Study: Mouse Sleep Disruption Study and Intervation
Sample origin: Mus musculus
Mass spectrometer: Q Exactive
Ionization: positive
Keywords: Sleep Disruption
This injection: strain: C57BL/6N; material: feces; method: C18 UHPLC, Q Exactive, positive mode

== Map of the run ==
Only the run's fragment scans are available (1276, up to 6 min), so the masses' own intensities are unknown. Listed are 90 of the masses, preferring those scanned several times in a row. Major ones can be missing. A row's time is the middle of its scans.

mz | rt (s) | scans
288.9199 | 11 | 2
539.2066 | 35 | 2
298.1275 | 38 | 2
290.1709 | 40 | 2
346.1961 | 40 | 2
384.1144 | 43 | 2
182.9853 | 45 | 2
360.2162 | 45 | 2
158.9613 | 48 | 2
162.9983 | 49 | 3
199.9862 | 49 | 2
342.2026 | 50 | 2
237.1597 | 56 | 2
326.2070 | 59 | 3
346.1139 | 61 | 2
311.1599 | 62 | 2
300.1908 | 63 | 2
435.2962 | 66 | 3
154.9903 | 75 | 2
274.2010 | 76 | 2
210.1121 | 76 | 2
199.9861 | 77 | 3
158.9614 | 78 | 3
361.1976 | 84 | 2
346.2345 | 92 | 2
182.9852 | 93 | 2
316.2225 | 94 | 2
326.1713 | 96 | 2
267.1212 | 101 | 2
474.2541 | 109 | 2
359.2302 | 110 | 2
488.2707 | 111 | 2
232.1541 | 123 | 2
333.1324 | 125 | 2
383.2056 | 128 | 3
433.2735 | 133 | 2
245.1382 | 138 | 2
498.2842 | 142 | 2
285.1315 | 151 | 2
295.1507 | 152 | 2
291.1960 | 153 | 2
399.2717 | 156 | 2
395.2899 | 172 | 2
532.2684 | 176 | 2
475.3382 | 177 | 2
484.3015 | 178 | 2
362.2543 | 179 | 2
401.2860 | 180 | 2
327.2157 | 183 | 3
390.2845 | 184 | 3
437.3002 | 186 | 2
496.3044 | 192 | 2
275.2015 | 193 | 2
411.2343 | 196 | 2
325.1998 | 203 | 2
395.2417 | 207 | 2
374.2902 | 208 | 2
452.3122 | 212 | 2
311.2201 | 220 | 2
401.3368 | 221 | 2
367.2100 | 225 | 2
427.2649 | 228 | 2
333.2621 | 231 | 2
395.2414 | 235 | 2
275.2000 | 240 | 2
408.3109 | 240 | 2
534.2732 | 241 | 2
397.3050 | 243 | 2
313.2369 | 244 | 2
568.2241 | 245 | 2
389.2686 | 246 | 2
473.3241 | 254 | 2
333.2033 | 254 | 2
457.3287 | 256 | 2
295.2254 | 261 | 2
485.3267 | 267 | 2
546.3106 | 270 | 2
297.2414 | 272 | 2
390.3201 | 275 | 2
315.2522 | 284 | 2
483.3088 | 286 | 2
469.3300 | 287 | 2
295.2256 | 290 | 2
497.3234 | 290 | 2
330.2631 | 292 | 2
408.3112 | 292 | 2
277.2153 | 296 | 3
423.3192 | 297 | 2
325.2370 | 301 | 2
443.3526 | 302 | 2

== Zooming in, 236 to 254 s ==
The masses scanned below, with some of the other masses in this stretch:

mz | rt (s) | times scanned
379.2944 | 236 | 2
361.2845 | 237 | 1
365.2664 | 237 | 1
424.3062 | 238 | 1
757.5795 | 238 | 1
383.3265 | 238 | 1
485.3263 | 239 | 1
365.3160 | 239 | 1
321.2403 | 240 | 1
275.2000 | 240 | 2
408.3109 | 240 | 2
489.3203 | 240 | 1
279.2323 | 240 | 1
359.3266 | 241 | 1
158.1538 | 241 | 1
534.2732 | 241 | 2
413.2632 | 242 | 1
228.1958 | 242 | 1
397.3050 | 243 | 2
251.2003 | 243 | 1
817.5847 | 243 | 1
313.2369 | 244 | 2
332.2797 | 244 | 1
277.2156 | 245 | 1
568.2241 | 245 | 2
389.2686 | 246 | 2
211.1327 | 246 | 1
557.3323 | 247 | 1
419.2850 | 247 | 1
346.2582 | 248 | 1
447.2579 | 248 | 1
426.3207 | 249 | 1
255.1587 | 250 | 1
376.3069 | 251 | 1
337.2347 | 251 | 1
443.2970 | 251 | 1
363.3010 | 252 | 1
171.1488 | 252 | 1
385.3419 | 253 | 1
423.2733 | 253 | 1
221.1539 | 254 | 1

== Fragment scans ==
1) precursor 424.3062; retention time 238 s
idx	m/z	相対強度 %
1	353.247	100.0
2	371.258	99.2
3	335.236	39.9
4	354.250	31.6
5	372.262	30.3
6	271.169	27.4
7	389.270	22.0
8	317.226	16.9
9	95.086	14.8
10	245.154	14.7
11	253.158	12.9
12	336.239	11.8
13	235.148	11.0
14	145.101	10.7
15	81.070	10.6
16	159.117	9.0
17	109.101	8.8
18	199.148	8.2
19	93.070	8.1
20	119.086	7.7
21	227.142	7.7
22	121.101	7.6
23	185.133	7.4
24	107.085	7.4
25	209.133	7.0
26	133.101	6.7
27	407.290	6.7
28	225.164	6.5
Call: C24H42NO5+; most likely C24H38O5 as [M+NH4]+. No structure assigned. Likely class: Steroids and steroid derivatives. This scan alone may not settle the call.
Annotated peaks: 389.270 C24H37O4+ (H2O + NH3 lost); 371.258 C24H35O3+ (2 H2O + NH3 lost); 353.247 C24H33O2+; 335.236 C24H31O+; 227.142 C16H19O+; 225.164 C17H21+; 209.133 C16H17+; 199.148 C15H19+; 185.133 C14H17+; 159.117 C12H15+; 145.101 C11H13+; 133.101 C10H13+; 119.086 C9H11+; 109.101 C8H13+; 107.085 C8H11+; 95.086 C7H11+; 93.070 C7H9+; 81.070 C6H9+
Candidates for C24H38O5 [M+NH4]+, with the chance of each: 3-alpha-7-beta-12-keto, CC(CCC(=O)O)C1CCC2C3C(O)CC4CC(O)CCC4(C)C3CC(=O)C12C, p=23%; 7-Ketodeoxycholic acid, CC(CCC(=O)O)C1CCC2C3C(=O)CC4CC(O)CCC4(C)C3CC(O)C12C, p=11%; 3beta,7alpha,12alpha-Trihydroxychol-5-en-24-oic Acid, CC(CCC(=O)O)C1CCC2C3C(O)C=C4CC(O)CCC4(C)C3CC(O)C12C, p=5%; 3-Dehydrocholic acid, CC(CCC(=O)O)C1CCC2C3C(O)CC4CC(=O)CCC4(C)C3CC(O)C12C, p=4%; none of these, p=57%

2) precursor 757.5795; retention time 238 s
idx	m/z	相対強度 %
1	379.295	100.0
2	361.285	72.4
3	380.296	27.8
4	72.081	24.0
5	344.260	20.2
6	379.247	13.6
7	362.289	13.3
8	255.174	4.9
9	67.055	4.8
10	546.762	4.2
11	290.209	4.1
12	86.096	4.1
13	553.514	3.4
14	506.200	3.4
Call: Best ion formula, uncertain: C44H77N4O6+.
Annotated peaks: 361.285 C22H37N2O2+; 344.260 C22H34NO2+; 255.174 C18H23O+; 86.096 C5H12N+; 72.081 C4H10N+; 67.055 C5H7+

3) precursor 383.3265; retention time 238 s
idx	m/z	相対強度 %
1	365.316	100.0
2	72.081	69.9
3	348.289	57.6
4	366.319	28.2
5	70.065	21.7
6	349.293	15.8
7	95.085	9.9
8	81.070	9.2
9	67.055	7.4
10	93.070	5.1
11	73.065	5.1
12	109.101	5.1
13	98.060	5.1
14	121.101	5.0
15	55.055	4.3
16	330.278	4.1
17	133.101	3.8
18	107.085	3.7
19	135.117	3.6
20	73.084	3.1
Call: C22H43N2O3+; most likely C22H42N2O3 as [M+H]+. No structure assigned.
Annotated peaks: 365.316 C22H41N2O2+ (H2O lost); 348.289 C22H38NO2+ (H2O + NH3 lost); 330.278 C22H36NO+ (2 H2O + NH3 lost); 109.101 C8H13+; 98.060 C5H8NO+; 95.085 C7H11+; 93.070 C7H9+; 81.070 C6H9+; 73.065 C4H9O+; 72.081 C4H10N+; 70.065 C4H8N+; 67.055 C5H7+; 55.055 C4H7+

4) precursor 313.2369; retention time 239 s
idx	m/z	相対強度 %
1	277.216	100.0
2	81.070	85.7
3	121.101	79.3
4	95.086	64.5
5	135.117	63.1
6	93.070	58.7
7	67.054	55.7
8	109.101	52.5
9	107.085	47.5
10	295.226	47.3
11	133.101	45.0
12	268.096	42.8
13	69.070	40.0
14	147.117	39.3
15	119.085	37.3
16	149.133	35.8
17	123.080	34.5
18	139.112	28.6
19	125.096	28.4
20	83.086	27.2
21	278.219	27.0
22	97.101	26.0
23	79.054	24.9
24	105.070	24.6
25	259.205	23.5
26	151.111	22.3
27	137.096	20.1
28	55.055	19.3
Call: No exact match. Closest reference: FA 18:2;O3 ([M+H-H2O]+ 311.2217), shifted by +2.0157 (+H2). Ion formula C18H33O4+. Probably two more hydrogens (a reduced form); the site is not known. The link is tentative.
Annotated peaks: 295.226 C18H31O3+ (H2O lost); 277.216 C18H29O2+ (2 H2O lost); 259.205 C18H27O+ (3 H2O lost); 151.111 C10H15O+; 149.133 C11H17+; 147.117 C11H15+; 139.112 C9H15O+; 137.096 C9H13O+; 135.117 C10H15+; 133.101 C10H13+; 125.096 C8H13O+; 123.080 C8H11O+; 119.085 C9H11+; 109.101 C8H13+; 107.085 C8H11+; 105.070 C8H9+; 97.101 C7H13+; 95.086 C7H11+; 93.070 C7H9+; 83.086 C6H11+; 81.070 C6H9+; 79.054 C6H7+; 69.070 C5H9+; 67.054 C5H7+; 55.055 C4H7+

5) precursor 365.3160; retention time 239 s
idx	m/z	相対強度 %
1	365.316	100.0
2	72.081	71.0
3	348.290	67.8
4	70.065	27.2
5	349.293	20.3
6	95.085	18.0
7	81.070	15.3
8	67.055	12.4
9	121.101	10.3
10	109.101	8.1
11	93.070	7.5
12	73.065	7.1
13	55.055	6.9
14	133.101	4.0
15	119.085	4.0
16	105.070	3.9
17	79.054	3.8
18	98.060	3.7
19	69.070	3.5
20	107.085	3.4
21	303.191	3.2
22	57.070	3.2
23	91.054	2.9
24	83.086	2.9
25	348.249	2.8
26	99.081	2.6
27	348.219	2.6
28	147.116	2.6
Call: Comes out with scan 3, and the two masses fit one molecule, C22H42N2O3, as [M+H]+ there and [M+H-H2O]+ here. So this ion is probably C22H41N2O2+.
Annotated peaks: 365.316 precursor; 348.290 C22H38NO2+ (NH3 lost); 133.101 C10H13+; 119.085 C9H11+; 109.101 C8H13+; 107.085 C8H11+; 105.070 C8H9+; 98.060 C5H8NO+; 95.085 C7H11+; 93.070 C7H9+; 91.054 C7H7+; 83.086 C6H11+; 81.070 C6H9+; 79.054 C6H7+; 73.065 C4H9O+; 72.081 C4H10N+; 70.065 C4H8N+; 69.070 C5H9+; 67.055 C5H7+; 57.070 C4H9+; 55.055 C4H7+

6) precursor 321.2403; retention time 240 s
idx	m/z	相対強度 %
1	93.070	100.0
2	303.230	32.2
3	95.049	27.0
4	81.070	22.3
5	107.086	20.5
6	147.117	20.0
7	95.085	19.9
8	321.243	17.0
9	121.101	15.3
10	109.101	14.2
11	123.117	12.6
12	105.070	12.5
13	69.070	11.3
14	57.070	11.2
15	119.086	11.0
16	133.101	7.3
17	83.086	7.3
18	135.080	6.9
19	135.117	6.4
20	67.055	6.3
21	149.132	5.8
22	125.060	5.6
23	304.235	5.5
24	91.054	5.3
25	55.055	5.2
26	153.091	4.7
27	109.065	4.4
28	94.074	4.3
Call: Level 3: related to FA 18:4, with +C2H4O (+44.0262 Da). Likely C20H32O3, observed as [M+H]+. The formula is firmer than the structure.
Annotated peaks: 321.243 precursor; 303.230 C20H31O2+ (H2O lost); 153.091 C9H13O2+; 149.132 C11H17+; 147.117 C11H15+; 135.117 C10H15+; 135.080 C9H11O+; 133.101 C10H13+; 125.060 C7H9O2+; 123.117 C9H15+; 119.086 C9H11+; 109.101 C8H13+; 109.065 C7H9O+; 107.086 C8H11+; 105.070 C8H9+; 95.085 C7H11+; 95.049 C6H7O+; 93.070 C7H9+; 91.054 C7H7+; 83.086 C6H11+; 81.070 C6H9+; 69.070 C5H9+; 67.055 C5H7+; 57.070 C4H9+; 55.055 C4H7+

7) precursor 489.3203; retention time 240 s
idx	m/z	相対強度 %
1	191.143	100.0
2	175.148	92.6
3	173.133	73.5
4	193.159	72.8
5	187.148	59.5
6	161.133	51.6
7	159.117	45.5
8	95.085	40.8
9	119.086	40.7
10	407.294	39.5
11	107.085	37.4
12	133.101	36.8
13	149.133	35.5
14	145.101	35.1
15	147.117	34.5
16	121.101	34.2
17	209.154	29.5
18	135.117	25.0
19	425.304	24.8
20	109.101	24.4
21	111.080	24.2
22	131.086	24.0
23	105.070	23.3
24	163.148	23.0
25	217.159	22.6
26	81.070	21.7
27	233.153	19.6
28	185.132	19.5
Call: C29H45O6+; most likely C29H44O6 as [M+H]+. No structure assigned.
Annotated peaks: 425.304 C28H41O3+ (CH2O2 + H2O lost); 407.294 C28H39O2+; 233.153 C15H21O2+; 217.159 C15H21O+; 209.154 C13H21O2+; 193.159 C13H21O+; 191.143 C13H19O+; 187.148 C14H19+; 185.132 C14H17+; 175.148 C13H19+; 173.133 C13H17+; 163.148 C12H19+; 161.133 C12H17+; 159.117 C12H15+; 149.133 C11H17+; 147.117 C11H15+; 145.101 C11H13+; 135.117 C10H15+; 133.101 C10H13+; 131.086 C10H11+; 119.086 C9H11+; 111.080 C7H11O+; 109.101 C8H13+; 107.085 C8H11+; 105.070 C8H9+; 95.085 C7H11+; 81.070 C6H9+
Candidates for C29H44O6 [M+H]+, with the chance of each: CC1(C)CCC2(C(=O)O)CCC3=C(CCC4C3(C)CCC3C4(C)CC(O)C(O)C3(C)C(=O)O)C2C1, p=16%; none of these, p=84%

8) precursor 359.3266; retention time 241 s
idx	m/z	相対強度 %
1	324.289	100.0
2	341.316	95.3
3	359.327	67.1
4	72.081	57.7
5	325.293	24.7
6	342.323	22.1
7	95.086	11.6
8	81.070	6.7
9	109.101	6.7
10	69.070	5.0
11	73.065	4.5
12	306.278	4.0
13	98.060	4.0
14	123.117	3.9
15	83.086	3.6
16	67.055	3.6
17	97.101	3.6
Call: C20H43N2O3+; most likely C20H42N2O3 as [M+H]+. No structure assigned.
Annotated peaks: 359.327 precursor; 341.316 C20H41N2O2+ (H2O lost); 324.289 C20H38NO2+ (H2O + NH3 lost); 306.278 C20H36NO+ (2 H2O + NH3 lost); 109.101 C8H13+; 95.086 C7H11+; 81.070 C6H9+; 73.065 C4H9O+; 72.081 C4H10N+; 69.070 C5H9+
Candidates for C20H42N2O3 [M+H]+, with the chance of each: NCCCCNC(=O)CCCCCCCCC(O)CCCCCCO (in silico), p=9%; NCCCCNC(=O)CCCCCCCC(O)CCCCCCCO (in silico), p=7%; none of these, p=84%

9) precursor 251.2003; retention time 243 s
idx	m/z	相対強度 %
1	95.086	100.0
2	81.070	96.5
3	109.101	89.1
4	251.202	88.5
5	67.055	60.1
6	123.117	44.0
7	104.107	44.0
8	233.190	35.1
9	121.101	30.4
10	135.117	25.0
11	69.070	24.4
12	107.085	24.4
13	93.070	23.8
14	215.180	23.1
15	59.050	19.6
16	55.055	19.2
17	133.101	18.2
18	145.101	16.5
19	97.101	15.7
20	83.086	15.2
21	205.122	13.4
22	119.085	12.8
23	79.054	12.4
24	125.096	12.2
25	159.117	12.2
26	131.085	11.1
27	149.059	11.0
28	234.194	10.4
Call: The ion is C16H27O2+. Likely class: Fatty Acyls.
Annotated peaks: 251.202 precursor; 233.190 C16H25O+ (H2O lost); 215.180 C16H23+ (2 H2O lost); 135.117 C10H15+; 133.101 C10H13+; 131.085 C10H11+; 125.096 C8H13O+; 123.117 C9H15+; 119.085 C9H11+; 109.101 C8H13+; 107.085 C8H11+; 97.101 C7H13+; 95.086 C7H11+; 93.070 C7H9+; 83.086 C6H11+; 81.070 C6H9+; 79.054 C6H7+; 69.070 C5H9+; 67.055 C5H7+; 59.050 C3H7O+; 55.055 C4H7+

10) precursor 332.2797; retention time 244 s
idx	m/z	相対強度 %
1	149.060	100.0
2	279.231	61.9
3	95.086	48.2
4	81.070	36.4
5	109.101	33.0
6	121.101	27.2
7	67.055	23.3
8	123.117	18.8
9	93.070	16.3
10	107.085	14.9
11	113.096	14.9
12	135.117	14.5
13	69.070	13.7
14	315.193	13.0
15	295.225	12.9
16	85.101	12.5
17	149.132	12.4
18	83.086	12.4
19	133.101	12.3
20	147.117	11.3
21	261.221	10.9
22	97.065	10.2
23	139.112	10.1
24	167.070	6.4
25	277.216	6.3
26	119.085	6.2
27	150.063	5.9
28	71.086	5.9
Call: C18H38NO4+; most likely C18H34O4 as [M+NH4]+. No structure assigned.
Annotated peaks: 279.231 C18H31O2+ (2 H2O + NH3 lost); 261.221 C18H29O+; 149.132 C11H17+; 147.117 C11H15+; 139.112 C9H15O+; 135.117 C10H15+; 133.101 C10H13+; 123.117 C9H15+; 119.085 C9H11+; 113.096 C7H13O+; 109.101 C8H13+; 107.085 C8H11+; 97.065 C6H9O+; 95.086 C7H11+; 93.070 C7H9+; 85.101 C6H13+; 83.086 C6H11+; 81.070 C6H9+; 71.086 C5H11+; 69.070 C5H9+; 67.055 C5H7+

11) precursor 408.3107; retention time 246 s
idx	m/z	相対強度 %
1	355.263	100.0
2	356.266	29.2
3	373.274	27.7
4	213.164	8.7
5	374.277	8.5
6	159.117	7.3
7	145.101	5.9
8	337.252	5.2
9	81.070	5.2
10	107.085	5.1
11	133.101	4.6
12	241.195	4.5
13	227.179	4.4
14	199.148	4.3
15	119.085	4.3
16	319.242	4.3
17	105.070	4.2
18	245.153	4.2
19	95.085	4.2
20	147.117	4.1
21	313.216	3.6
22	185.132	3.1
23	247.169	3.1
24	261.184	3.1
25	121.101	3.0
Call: [M+NH4]+ of C24H38O4; a weak lead is 7alpha-hydroxy-3-oxo-5beta-cholan-24-oate, CC(CCC(=O)O)C1CCC2C3C(O)CC4CC(=O)CCC4(C)C3CCC12C or something close to it. Likely class: Steroids and steroid derivatives.
Annotated peaks: 373.274 C24H37O3+ (H2O + NH3 lost); 355.263 C24H35O2+ (2 H2O + NH3 lost); 337.252 C24H33O+; 319.242 C24H31+; 213.164 C16H21+; 199.148 C15H19+; 159.117 C12H15+; 147.117 C11H15+; 145.101 C11H13+; 133.101 C10H13+; 119.085 C9H11+; 107.085 C8H11+; 105.070 C8H9+; 95.085 C7H11+; 81.070 C6H9+

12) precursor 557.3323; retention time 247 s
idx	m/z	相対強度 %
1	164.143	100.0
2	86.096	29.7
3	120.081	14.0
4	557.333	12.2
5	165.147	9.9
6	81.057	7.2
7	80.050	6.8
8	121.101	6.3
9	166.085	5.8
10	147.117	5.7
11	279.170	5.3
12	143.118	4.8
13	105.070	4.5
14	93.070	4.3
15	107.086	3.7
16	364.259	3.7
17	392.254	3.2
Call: By mass alone: 164.143 C11H18N+, 120.081 C8H10N+, 86.096 C5H12N+, 80.050 C5H6N+. Often a marker: 86.096 (leucine or isoleucine immonium); isomers are possible.

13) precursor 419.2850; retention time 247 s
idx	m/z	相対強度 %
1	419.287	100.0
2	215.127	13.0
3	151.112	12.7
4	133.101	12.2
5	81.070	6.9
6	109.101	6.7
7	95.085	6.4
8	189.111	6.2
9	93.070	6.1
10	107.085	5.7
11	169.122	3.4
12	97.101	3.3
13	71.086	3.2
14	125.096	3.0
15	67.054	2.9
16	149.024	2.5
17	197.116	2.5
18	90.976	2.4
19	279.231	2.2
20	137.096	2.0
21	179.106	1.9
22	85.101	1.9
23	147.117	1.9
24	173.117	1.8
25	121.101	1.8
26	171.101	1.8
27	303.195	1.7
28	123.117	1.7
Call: Best ion formula, uncertain: C22H40N2NaO4+. Another ion of the same compound would help confirm this.
Annotated peaks: 419.287 precursor; 215.127 C11H19O4+; 189.111 C9H17O4+; 173.117 C9H17O3+; 171.101 C9H15O3+; 169.122 C10H17O2+; 151.112 C10H15O+; 149.024 C8H5O3+; 147.117 C11H15+; 137.096 C9H13O+; 133.101 C10H13+; 125.096 C8H13O+; 123.117 C9H15+; 109.101 C8H13+; 107.085 C8H11+; 97.101 C7H13+; 95.085 C7H11+; 93.070 C7H9+; 85.101 C6H13+; 81.070 C6H9+; 71.086 C5H11+; 67.054 C5H7+

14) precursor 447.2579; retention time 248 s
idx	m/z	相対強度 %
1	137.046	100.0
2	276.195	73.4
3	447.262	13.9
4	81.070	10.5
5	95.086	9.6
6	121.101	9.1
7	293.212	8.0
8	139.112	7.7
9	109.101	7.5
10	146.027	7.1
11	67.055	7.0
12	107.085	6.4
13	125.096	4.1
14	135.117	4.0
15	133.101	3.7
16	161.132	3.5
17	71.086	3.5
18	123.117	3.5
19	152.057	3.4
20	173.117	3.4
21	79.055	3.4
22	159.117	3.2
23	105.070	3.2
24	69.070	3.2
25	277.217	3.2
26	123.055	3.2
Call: By mass alone: 109.101 C8H13+, 95.086 C7H11+, 81.070 C6H9+, 67.055 C5H7+.

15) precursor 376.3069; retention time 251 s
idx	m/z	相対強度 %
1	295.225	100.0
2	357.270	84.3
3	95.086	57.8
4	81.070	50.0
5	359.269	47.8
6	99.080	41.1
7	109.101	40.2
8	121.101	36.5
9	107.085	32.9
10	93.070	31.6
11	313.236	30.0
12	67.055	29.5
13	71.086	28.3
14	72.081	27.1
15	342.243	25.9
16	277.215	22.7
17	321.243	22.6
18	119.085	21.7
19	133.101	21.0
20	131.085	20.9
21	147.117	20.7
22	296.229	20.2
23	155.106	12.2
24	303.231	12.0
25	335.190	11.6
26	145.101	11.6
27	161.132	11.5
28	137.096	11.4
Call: The ion is C20H42NO5+. Likely class: Fatty Acyls. This scan alone may not settle the call.
Annotated peaks: 313.236 C18H33O4+; 295.225 C18H31O3+; 277.215 C18H29O2+; 161.132 C12H17+; 155.106 C9H15O2+; 147.117 C11H15+; 145.101 C11H13+; 137.096 C9H13O+; 133.101 C10H13+; 131.085 C10H11+; 119.085 C9H11+; 109.101 C8H13+; 107.085 C8H11+; 99.080 C6H11O+; 95.086 C7H11+; 93.070 C7H9+; 81.070 C6H9+; 71.086 C5H11+; 67.055 C5H7+

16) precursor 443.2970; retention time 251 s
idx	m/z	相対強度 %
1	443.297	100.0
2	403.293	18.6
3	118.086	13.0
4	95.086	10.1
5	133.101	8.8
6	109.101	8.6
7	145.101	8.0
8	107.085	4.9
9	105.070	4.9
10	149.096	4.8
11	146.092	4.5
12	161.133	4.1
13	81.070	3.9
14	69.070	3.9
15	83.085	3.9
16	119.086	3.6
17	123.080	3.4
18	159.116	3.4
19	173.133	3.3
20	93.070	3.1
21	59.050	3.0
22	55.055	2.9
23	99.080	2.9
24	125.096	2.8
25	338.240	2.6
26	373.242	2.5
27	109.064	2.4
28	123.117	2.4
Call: By mass alone: 173.133 C13H17+, 161.133 C12H17+, 145.101 C11H13+, 133.101 C10H13+, 123.117 C9H15+, 119.086 C9H11+, 118.086 C5H12NO2+, 109.101 C8H13+, 95.086 C7H11+, 83.085 C6H11+, 81.070 C6H9+, 69.070 C5H9+, 59.050 C3H7O+, 55.055 C4H7+.

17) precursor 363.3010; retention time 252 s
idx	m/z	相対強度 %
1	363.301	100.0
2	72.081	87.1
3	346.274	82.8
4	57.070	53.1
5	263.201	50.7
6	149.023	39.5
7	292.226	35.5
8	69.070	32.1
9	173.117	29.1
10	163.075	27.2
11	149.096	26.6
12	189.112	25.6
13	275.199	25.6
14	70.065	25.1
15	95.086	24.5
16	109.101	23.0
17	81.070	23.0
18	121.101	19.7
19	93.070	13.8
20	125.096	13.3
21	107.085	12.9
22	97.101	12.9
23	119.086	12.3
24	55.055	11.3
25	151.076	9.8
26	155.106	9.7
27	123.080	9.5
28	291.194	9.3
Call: Best ion formula, uncertain: C22H39N2O2+.
Annotated peaks: 363.301 precursor; 346.274 C22H36NO2+ (NH3 lost); 292.226 C18H30NO2+ (C4H9N lost); 275.199 C18H27O2+ (C4H12N2 lost); 263.201 C17H27O2+; 163.075 C10H11O2+; 155.106 C9H15O2+; 151.076 C9H11O2+; 149.096 C10H13O+; 125.096 C8H13O+; 123.080 C8H11O+; 119.086 C9H11+; 109.101 C8H13+; 107.085 C8H11+; 97.101 C7H13+; 95.086 C7H11+; 93.070 C7H9+; 81.070 C6H9+; 72.081 C4H10N+; 70.065 C4H8N+; 69.070 C5H9+; 57.070 C4H9+; 55.055 C4H7+

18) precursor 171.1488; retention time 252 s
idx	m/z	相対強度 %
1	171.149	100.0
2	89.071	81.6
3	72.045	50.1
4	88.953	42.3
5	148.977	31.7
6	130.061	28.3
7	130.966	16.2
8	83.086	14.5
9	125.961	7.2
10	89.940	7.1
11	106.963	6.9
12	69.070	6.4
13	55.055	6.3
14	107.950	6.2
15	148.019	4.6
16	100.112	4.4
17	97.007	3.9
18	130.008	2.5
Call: C9H19N2O+; most likely C9H18N2O as [M+H]+. No structure assigned.
Annotated peaks: 171.149 precursor; 100.112 C6H14N+ (C3H5NO lost); 89.071 C3H9N2O+ (C6H10 lost); 83.086 C6H11+ (C3H8N2O lost); 72.045 C3H6NO+ (C6H13N lost); 69.070 C5H9+; 55.055 C4H7+
Candidates for C9H18N2O [M+H]+, with the chance of each: 3-Cyclohexyl-1,1-dimethylurea, CN(C)C(=O)NC1CCCCC1, p=32%; 1-Cyclohexyl-3-ethylurea, CCNC(=O)NC1CCCCC1, p=4%; none of these, p=64%

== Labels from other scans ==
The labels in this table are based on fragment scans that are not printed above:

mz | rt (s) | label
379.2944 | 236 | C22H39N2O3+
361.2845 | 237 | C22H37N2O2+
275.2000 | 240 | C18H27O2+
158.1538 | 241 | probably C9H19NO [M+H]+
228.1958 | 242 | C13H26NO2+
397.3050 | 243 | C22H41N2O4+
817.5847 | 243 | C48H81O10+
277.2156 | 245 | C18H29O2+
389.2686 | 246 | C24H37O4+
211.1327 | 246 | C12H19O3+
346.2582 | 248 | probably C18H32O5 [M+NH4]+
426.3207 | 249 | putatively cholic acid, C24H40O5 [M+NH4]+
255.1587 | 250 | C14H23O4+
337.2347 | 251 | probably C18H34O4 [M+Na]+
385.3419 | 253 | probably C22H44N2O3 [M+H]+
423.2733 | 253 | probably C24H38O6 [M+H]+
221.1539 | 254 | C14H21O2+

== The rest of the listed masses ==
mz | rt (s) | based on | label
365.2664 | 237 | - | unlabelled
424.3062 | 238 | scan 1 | probably C24H38O5 [M+NH4]+
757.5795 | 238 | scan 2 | tentatively C44H77N4O6+
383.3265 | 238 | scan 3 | probably C22H42N2O3 [M+H]+
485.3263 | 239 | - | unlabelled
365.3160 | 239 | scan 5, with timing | probably [M+H-H2O]+ of the molecule that gives 383.3265 (C22H42N2O3)
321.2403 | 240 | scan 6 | probably C20H32O3 [M+H]+
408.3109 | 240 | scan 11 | tentatively 7alpha-hydroxy-3-oxo-5beta-cholan-24-oate or an isomer, C24H38O4 [M+NH4]+
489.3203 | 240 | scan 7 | probably C29H44O6 [M+H]+
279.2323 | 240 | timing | probably [M+H-2H2O]+ of the molecule that gives 332.2797 (C18H34O4)
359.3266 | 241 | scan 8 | probably C20H42N2O3 [M+H]+
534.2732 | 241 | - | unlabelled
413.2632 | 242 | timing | probably [M+Na]+ of the molecule that gives 408.3109 (tentatively 7alpha-hydroxy-3-oxo-5beta-cholan-24-oate or an isomer)
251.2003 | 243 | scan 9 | C16H27O2+
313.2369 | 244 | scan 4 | C18H33O4+
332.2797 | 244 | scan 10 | probably C18H34O4 [M+NH4]+
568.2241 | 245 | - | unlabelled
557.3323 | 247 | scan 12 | unlabelled
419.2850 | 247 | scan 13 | tentatively C22H40N2NaO4+
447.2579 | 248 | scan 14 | unlabelled
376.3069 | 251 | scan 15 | probably C20H42NO5+
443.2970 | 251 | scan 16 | unlabelled
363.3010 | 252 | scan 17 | tentatively C22H39N2O2+
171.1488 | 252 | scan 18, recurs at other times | probably C9H18N2O [M+H]+ (perhaps background, or a peak's tail)

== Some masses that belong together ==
- At 238 s, 2 masses probably come from one molecule, C22H42N2O3: 383.3265 [M+H]+ and 365.3160 [M+H-H2O]+.
- At 240 s, 2 masses probably come from one molecule, tentatively 7alpha-hydroxy-3-oxo-5beta-cholan-24-oate or an isomer (C24H38O4): 408.3109 [M+NH4]+ and 413.2632 [M+Na]+.
- At 244 s, 2 masses probably come from one molecule, C18H34O4: 332.2797 [M+NH4]+ and 279.2323 [M+H-2H2O]+.